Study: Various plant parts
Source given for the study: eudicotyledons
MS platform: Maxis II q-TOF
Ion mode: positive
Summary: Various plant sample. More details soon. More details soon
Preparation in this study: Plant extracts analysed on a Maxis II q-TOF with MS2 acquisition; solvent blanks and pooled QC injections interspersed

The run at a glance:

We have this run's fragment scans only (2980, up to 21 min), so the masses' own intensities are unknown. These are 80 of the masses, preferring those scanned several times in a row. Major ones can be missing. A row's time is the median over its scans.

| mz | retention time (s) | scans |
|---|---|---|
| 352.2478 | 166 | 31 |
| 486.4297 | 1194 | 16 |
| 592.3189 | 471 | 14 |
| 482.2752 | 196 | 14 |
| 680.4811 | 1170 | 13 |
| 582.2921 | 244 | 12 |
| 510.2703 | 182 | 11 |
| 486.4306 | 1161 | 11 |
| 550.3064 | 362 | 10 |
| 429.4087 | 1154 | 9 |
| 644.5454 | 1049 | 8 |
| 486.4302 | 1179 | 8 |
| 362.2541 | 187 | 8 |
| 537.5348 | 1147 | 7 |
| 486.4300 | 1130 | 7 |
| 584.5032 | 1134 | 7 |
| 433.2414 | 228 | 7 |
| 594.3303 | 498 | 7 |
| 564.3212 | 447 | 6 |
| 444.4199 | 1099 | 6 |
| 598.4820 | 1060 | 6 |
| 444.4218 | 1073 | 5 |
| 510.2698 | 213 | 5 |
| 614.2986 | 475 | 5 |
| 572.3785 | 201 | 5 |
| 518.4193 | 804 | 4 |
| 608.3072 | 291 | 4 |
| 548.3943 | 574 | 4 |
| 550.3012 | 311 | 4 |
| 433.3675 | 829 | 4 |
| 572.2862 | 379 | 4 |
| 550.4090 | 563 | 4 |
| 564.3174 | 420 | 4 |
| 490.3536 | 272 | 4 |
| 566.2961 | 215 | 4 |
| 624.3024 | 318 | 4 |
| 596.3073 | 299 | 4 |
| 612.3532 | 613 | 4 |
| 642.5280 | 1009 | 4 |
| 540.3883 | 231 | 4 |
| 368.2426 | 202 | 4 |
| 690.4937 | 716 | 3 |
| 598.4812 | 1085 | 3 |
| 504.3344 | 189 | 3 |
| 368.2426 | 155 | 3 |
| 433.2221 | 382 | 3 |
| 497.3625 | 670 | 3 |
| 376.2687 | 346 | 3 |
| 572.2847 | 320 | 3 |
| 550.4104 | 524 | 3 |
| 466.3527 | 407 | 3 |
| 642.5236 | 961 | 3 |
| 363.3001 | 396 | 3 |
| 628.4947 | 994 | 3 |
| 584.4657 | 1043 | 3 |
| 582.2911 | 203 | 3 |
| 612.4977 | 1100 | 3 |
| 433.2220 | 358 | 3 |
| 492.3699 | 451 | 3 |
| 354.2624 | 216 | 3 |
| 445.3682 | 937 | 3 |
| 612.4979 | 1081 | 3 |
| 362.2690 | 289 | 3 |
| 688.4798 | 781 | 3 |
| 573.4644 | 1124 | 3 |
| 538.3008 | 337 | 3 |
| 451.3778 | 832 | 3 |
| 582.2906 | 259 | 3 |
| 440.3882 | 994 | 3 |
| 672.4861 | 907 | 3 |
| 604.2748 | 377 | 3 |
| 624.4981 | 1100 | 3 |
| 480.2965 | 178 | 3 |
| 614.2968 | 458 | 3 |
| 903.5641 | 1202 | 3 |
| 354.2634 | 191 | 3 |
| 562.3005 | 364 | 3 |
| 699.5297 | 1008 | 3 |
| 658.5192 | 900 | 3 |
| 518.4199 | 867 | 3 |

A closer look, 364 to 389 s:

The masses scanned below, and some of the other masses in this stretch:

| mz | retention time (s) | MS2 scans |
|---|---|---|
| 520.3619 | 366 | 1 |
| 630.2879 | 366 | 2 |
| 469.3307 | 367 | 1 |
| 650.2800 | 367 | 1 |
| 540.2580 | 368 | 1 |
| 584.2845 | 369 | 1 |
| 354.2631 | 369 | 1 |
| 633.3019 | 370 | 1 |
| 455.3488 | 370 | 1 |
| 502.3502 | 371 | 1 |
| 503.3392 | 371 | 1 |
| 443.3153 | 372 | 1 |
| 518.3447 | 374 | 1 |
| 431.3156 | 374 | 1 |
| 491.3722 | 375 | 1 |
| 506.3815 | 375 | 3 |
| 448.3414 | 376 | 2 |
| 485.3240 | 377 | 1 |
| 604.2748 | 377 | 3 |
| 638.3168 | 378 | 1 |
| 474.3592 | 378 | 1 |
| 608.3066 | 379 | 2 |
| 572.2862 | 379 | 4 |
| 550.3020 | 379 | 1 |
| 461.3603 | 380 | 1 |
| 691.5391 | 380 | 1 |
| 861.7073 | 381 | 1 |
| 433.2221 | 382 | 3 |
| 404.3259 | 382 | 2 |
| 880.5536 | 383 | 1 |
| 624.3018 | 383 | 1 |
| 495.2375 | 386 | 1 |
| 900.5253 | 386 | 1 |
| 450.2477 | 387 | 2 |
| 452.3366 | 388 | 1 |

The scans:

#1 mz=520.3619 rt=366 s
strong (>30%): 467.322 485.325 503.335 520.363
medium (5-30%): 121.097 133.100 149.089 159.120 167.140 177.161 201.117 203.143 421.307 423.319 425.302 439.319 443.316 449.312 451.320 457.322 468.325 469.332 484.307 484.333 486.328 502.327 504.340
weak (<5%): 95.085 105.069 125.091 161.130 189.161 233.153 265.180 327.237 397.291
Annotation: Composition C30H50NO6+; not identified further.
Peak assignments:
  520.363 C30H50NO6+ (precursor)
  503.335 C30H47O6+ loss of NH3
  485.325 C30H45O5+ loss of H2O + NH3
  443.316 C28H43O4+ loss of C2H7NO2
  439.319 C29H43O3+
  425.302 C28H41O3+
  421.307 C29H41O2+
  397.291 C23H41O5+
  265.180 C16H25O3+
  233.153 C15H21O2+
  203.143 C14H19O+
  133.100 C10H13+
  105.069 C8H9+
  95.085 C7H11+

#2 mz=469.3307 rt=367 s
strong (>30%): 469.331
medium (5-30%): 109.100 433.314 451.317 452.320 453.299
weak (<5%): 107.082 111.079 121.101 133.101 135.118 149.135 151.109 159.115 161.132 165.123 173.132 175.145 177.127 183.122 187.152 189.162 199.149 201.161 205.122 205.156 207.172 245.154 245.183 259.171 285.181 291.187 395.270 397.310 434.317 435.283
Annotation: Composition C30H45O4+; not identified further.
Peak assignments:
  469.331 C30H45O4+ (precursor)
  453.299 C29H41O4+ loss of CH4
  451.317 C30H43O3+ loss of H2O
  433.314 C30H41O2+ loss of 2 H2O
  397.310 C27H41O2+ loss of C3H4O2
  285.181 C19H25O2+
  259.171 C17H23O2+
  245.154 C16H21O2+
  207.172 C14H23O+
  205.156 C14H21O+
  205.122 C13H17O2+
  201.161 C15H21+
  199.149 C15H19+
  177.127 C12H17O+
  173.132 C13H17+
  159.115 C12H15+
  133.101 C10H13+
  111.079 C7H11O+
  109.100 C8H13+

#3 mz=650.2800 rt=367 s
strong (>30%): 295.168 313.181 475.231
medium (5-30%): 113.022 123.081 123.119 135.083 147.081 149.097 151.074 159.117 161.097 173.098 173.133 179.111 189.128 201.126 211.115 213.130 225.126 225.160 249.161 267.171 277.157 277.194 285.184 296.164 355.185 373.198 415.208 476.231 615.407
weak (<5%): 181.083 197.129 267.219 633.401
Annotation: Formula candidates: C27H49NNaO13S+, score 0.11.

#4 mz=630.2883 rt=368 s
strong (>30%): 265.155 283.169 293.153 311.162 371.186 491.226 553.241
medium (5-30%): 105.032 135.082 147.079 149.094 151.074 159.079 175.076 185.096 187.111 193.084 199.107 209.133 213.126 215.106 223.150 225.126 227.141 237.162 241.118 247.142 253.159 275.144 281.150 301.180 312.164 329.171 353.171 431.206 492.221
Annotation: Likely formula C33H40O11 ([M+NH4]+, ion C33H44NO11+).
Peak assignments:
  553.241 C31H37O9+ loss of C2H7NO2
  492.221 C25H34NO9+
  491.226 C26H35O9+
  431.206 C24H31O7+
  353.171 C22H25O4+
  329.171 C20H25O4+
  311.162 C20H23O3+
  301.180 C19H25O3+
  293.153 C20H21O2+
  283.169 C19H23O2+
  275.144 C20H19O+
  265.155 C19H21O+
  253.159 C18H21O+
  237.162 C18H21+
  227.141 C16H19O+
  225.126 C16H17O+
  223.150 C17H19+
  215.106 C14H15O2+
  213.126 C15H17O+
  209.133 C16H17+
  193.084 C11H13O3+
  187.111 C13H15O+
  185.096 C13H13O+
  175.076 C11H11O2+
  159.079 C11H11O+
  151.074 C9H11O2+
  147.079 C10H11O+
  105.032 C7H5O+

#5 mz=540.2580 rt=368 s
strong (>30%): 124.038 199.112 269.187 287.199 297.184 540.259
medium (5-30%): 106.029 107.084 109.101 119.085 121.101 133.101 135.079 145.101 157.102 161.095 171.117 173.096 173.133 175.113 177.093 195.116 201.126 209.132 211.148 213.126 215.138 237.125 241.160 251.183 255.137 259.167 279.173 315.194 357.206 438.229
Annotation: Formula candidates: C30H38NO8+, score 0.22.

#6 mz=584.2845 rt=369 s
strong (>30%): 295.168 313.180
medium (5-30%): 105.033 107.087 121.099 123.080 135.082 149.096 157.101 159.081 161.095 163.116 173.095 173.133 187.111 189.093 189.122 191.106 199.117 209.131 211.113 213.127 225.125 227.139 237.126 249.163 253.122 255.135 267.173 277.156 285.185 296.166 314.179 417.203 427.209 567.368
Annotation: Best ion formula, uncertain: C30H43NNaO9+. This ion alone may not settle the call.
Peak assignments:
  314.179 C12H28NO8+
  296.166 C19H22NO2+
  227.139 C14H20NaO+
  211.113 C15H15O+
  189.093 C12H13O2+
  173.133 C13H17+
  173.095 C12H13O+
  159.081 C11H11O+
  157.101 C12H13+
  149.096 C10H13O+
  135.082 C9H11O+
  107.087 C8H11+
  105.033 C7H5O+

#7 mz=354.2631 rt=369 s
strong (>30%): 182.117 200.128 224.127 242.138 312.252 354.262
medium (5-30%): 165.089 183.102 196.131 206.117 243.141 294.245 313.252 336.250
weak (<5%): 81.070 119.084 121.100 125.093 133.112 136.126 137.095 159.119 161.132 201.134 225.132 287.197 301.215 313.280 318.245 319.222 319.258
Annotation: Composition C20H36NO4+; not identified further.
Peak assignments:
  354.262 C20H36NO4+ (precursor)
  336.250 C20H34NO3+ loss of H2O
  312.252 C18H34NO3+ loss of C2H2O
  301.215 C20H29O2+ loss of 2 H2O + NH3
  294.245 C18H32NO2+ loss of C2H4O2
  242.138 C12H20NO4+
  224.127 C12H18NO3+
  200.128 C10H18NO3+
  196.131 C11H18NO2+
  183.102 C10H15O3+
  182.117 C10H16NO2+
  137.095 C9H13O+

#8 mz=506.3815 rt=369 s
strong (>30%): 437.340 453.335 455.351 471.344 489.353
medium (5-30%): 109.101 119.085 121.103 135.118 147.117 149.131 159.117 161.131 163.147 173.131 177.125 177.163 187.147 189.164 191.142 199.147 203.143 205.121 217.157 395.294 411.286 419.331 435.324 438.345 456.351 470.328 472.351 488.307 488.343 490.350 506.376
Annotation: Likely formula C30H48O5 ([M+NH4]+, ion C30H52NO5+).
Peak assignments:
  490.350 C29H48NO5+ loss of CH4
  489.353 C30H49O5+ loss of NH3
  471.344 C30H47O4+ loss of H2O + NH3
  456.351 C29H46NO3+
  453.335 C30H45O3+ loss of 2 H2O + NH3
  435.324 C30H43O2+
  411.286 C27H39O3+
  395.294 C27H39O2+
  217.157 C15H21O+
  205.121 C13H17O2+
  203.143 C14H19O+
  199.147 C15H19+
  191.142 C13H19O+
  187.147 C14H19+
  177.163 C13H21+
  177.125 C12H17O+
  173.131 C13H17+
  159.117 C12H15+
  147.117 C11H15+
  119.085 C9H11+
  109.101 C8H13+

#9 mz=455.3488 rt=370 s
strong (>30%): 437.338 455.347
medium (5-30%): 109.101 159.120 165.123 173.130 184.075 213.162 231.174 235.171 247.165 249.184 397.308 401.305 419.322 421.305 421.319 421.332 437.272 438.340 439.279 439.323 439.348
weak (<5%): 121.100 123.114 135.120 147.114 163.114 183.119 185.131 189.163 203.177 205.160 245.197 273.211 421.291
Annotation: Best ion formula, uncertain: C30H47O3+.
Peak assignments:
  455.347 C30H47O3+ (precursor)
  439.323 C29H43O3+ loss of CH4
  437.338 C30H45O2+ loss of H2O
  421.305 C29H41O2+
  401.305 C26H41O3+ loss of C4H6
  397.308 C27H41O2+ loss of C3H6O
  249.184 C16H25O2+
  235.171 C15H23O2+
  231.174 C16H23O+
  213.162 C16H21+
  205.160 C14H21O+
  185.131 C14H17+
  183.119 C14H15+
  173.130 C13H17+
  109.101 C8H13+

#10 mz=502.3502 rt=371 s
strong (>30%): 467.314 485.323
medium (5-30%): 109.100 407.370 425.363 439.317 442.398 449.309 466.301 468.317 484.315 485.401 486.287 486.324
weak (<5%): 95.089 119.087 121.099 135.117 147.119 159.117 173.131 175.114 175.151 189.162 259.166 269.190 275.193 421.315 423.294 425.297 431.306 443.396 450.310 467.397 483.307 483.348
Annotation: Likely formula C30H44O5 ([M+NH4]+, ion C30H48NO5+).
Peak assignments:
  485.323 C30H45O5+ loss of NH3
  467.314 C30H43O4+ loss of H2O + NH3
  449.309 C30H41O3+ loss of 2 H2O + NH3
  439.317 C29H43O3+ loss of CH5NO2
  159.117 C12H15+
  109.100 C8H13+

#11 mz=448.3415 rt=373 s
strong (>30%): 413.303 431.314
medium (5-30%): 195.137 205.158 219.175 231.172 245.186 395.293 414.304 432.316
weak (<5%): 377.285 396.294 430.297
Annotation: Likely formula C27H42O4 ([M+NH4]+, ion C27H46NO4+).
Peak assignments:
  431.314 C27H43O4+ loss of NH3
  413.303 C27H41O3+ loss of H2O + NH3
  395.293 C27H39O2+ loss of 2 H2O + NH3
  377.285 C27H37O+
  231.172 C16H23O+
  219.175 C15H23O+
  205.158 C14H21O+
  195.137 C12H19O2+

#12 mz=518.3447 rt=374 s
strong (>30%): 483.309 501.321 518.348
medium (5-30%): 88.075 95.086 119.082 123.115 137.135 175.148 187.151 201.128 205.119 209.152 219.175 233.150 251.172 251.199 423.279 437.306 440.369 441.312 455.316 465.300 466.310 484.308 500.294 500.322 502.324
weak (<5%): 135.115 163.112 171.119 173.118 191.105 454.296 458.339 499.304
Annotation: Likely formula C30H44O6 ([M+NH4]+, ion C30H48NO6+). A better scan would help confirm this.
Peak assignments:
  518.348 C30H48NO6+ (precursor)
  501.321 C30H45O6+ loss of NH3
  484.308 C29H42NO5+
  483.309 C30H43O5+ loss of H2O + NH3
  465.300 C30H41O4+ loss of 2 H2O + NH3
  455.316 C29H43O4+ loss of CH5NO2
  454.296 C28H40NO4+
  437.306 C29H41O3+
  251.199 C16H27O2+
  219.175 C15H23O+
  209.152 C13H21O2+
  201.128 C14H17O+
  191.105 C12H15O2+
  175.148 C13H19+
  173.118 C9H17O3+
  163.112 C11H15O+
  95.086 C7H11+

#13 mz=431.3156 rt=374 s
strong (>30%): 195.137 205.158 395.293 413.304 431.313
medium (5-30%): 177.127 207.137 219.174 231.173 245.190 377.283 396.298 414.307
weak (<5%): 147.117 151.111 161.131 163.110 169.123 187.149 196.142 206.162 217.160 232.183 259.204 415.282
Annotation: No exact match. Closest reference: Hyodeoxycholic acid, CC(CCC(=O)O)C1CCC2C3CC(O)C4CC(O)CCC4(C)C3CCC12C ([M+H-H2O]+ 375.2894), shifted by +56.0262 (+C3H4O). Ion formula C27H43O4+. The formula is firmer than the structure.
Peak assignments:
  431.313 C27H43O4+ (precursor)
  413.304 C27H41O3+ loss of H2O
  395.293 C27H39O2+ loss of 2 H2O
  377.283 C27H37O+ loss of 3 H2O
  259.204 C18H27O+
  245.190 C17H25O+
  231.173 C16H23O+
  219.174 C15H23O+
  217.160 C15H21O+
  207.137 C13H19O2+
  205.158 C14H21O+
  195.137 C12H19O2+
  187.149 C14H19+
  177.127 C12H17O+
  163.110 C11H15O+
  151.111 C10H15O+
  147.117 C11H15+

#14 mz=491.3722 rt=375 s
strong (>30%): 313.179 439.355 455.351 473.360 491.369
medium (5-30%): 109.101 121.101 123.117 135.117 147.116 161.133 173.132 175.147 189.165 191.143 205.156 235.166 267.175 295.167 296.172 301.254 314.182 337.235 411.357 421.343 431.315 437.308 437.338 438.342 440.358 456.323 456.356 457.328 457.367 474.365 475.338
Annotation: Best ion formula, uncertain: C30H51O5+.
Peak assignments:
  491.369 C30H51O5+ (precursor)
  475.338 C29H47O5+ loss of CH4
  473.360 C30H49O4+ loss of H2O
  457.328 C29H45O4+
  455.351 C30H47O3+ loss of 2 H2O
  437.338 C30H45O2+ loss of 3 H2O
  431.315 C27H43O4+ loss of C3H8O
  411.357 C29H47O+ loss of CH4O4
  337.235 C20H33O4+
  301.254 C21H33O+
  267.175 C19H23O+
  205.156 C14H21O+
  191.143 C13H19O+
  175.147 C13H19+
  173.132 C13H17+
  147.116 C11H15+
  109.101 C8H13+

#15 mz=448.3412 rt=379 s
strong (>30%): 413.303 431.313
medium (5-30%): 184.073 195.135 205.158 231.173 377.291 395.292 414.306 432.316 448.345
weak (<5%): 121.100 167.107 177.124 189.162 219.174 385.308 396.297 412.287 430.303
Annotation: Likely formula C27H42O4 ([M+NH4]+, ion C27H46NO4+).
Peak assignments:
  448.345 C27H46NO4+ (precursor)
  431.313 C27H43O4+ loss of NH3
  413.303 C27H41O3+ loss of H2O + NH3
  395.292 C27H39O2+ loss of 2 H2O + NH3
  231.173 C16H23O+
  219.174 C15H23O+
  205.158 C14H21O+

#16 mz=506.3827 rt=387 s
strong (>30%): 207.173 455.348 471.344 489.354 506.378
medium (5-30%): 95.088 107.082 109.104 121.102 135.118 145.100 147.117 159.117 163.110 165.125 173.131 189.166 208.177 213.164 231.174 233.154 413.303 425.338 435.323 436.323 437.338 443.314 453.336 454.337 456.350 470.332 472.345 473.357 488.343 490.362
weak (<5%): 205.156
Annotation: Likely formula C30H48O5 ([M+NH4]+, ion C30H52NO5+).
Peak assignments:
  506.378 C30H52NO5+ (precursor)
  489.354 C30H49O5+ loss of NH3
  471.344 C30H47O4+ loss of H2O + NH3
  453.336 C30H45O3+ loss of 2 H2O + NH3
  443.314 C28H43O4+
  436.323 C29H42NO2+
  435.323 C30H43O2+
  425.338 C29H45O2+
  413.303 C27H41O3+
  233.154 C15H21O2+
  231.174 C16H23O+
  213.164 C16H21+
  207.173 C14H23O+
  205.156 C14H21O+
  173.131 C13H17+
  163.110 C11H15O+
  159.117 C12H15+
  147.117 C11H15+
  145.100 C11H13+

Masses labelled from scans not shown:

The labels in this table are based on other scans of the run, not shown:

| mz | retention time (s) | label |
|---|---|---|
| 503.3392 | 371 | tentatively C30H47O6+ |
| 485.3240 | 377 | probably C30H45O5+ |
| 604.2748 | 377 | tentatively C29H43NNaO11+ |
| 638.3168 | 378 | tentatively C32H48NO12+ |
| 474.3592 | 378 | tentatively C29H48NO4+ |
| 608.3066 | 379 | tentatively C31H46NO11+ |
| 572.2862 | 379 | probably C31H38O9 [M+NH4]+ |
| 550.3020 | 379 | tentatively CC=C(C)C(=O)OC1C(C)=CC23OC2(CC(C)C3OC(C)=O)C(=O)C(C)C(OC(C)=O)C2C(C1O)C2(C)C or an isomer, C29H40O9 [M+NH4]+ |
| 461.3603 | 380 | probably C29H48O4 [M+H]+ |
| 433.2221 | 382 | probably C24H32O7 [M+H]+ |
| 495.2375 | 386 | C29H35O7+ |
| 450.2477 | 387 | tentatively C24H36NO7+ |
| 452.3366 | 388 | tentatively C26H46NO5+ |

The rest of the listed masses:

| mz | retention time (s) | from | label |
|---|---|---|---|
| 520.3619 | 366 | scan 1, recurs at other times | C30H50NO6+ (perhaps background, or a peak's tail) |
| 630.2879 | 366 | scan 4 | probably C33H40O11 [M+NH4]+ |
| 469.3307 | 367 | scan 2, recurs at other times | C30H45O4+ (perhaps background, or a peak's tail) |
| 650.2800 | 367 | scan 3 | unassigned |
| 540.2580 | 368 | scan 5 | unassigned |
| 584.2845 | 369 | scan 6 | tentatively C30H43NNaO9+ |
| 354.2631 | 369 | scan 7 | C20H36NO4+ |
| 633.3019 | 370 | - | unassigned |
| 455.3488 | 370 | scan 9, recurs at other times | tentatively C30H47O3+ (perhaps background, or a peak's tail) |
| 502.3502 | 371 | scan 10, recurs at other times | probably C30H44O5 [M+NH4]+ (perhaps background, or a peak's tail) |
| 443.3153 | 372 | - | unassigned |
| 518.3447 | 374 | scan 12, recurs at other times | probably C30H44O6 [M+NH4]+ (perhaps background, or a peak's tail) |
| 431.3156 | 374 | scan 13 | C27H43O4+ |
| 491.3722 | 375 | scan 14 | tentatively C30H51O5+ |
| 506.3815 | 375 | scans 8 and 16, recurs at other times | probably C30H48O5 [M+NH4]+ (perhaps background, or a peak's tail) |
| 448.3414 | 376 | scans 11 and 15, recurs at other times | probably C27H42O4 [M+NH4]+ (perhaps background, or a peak's tail) |
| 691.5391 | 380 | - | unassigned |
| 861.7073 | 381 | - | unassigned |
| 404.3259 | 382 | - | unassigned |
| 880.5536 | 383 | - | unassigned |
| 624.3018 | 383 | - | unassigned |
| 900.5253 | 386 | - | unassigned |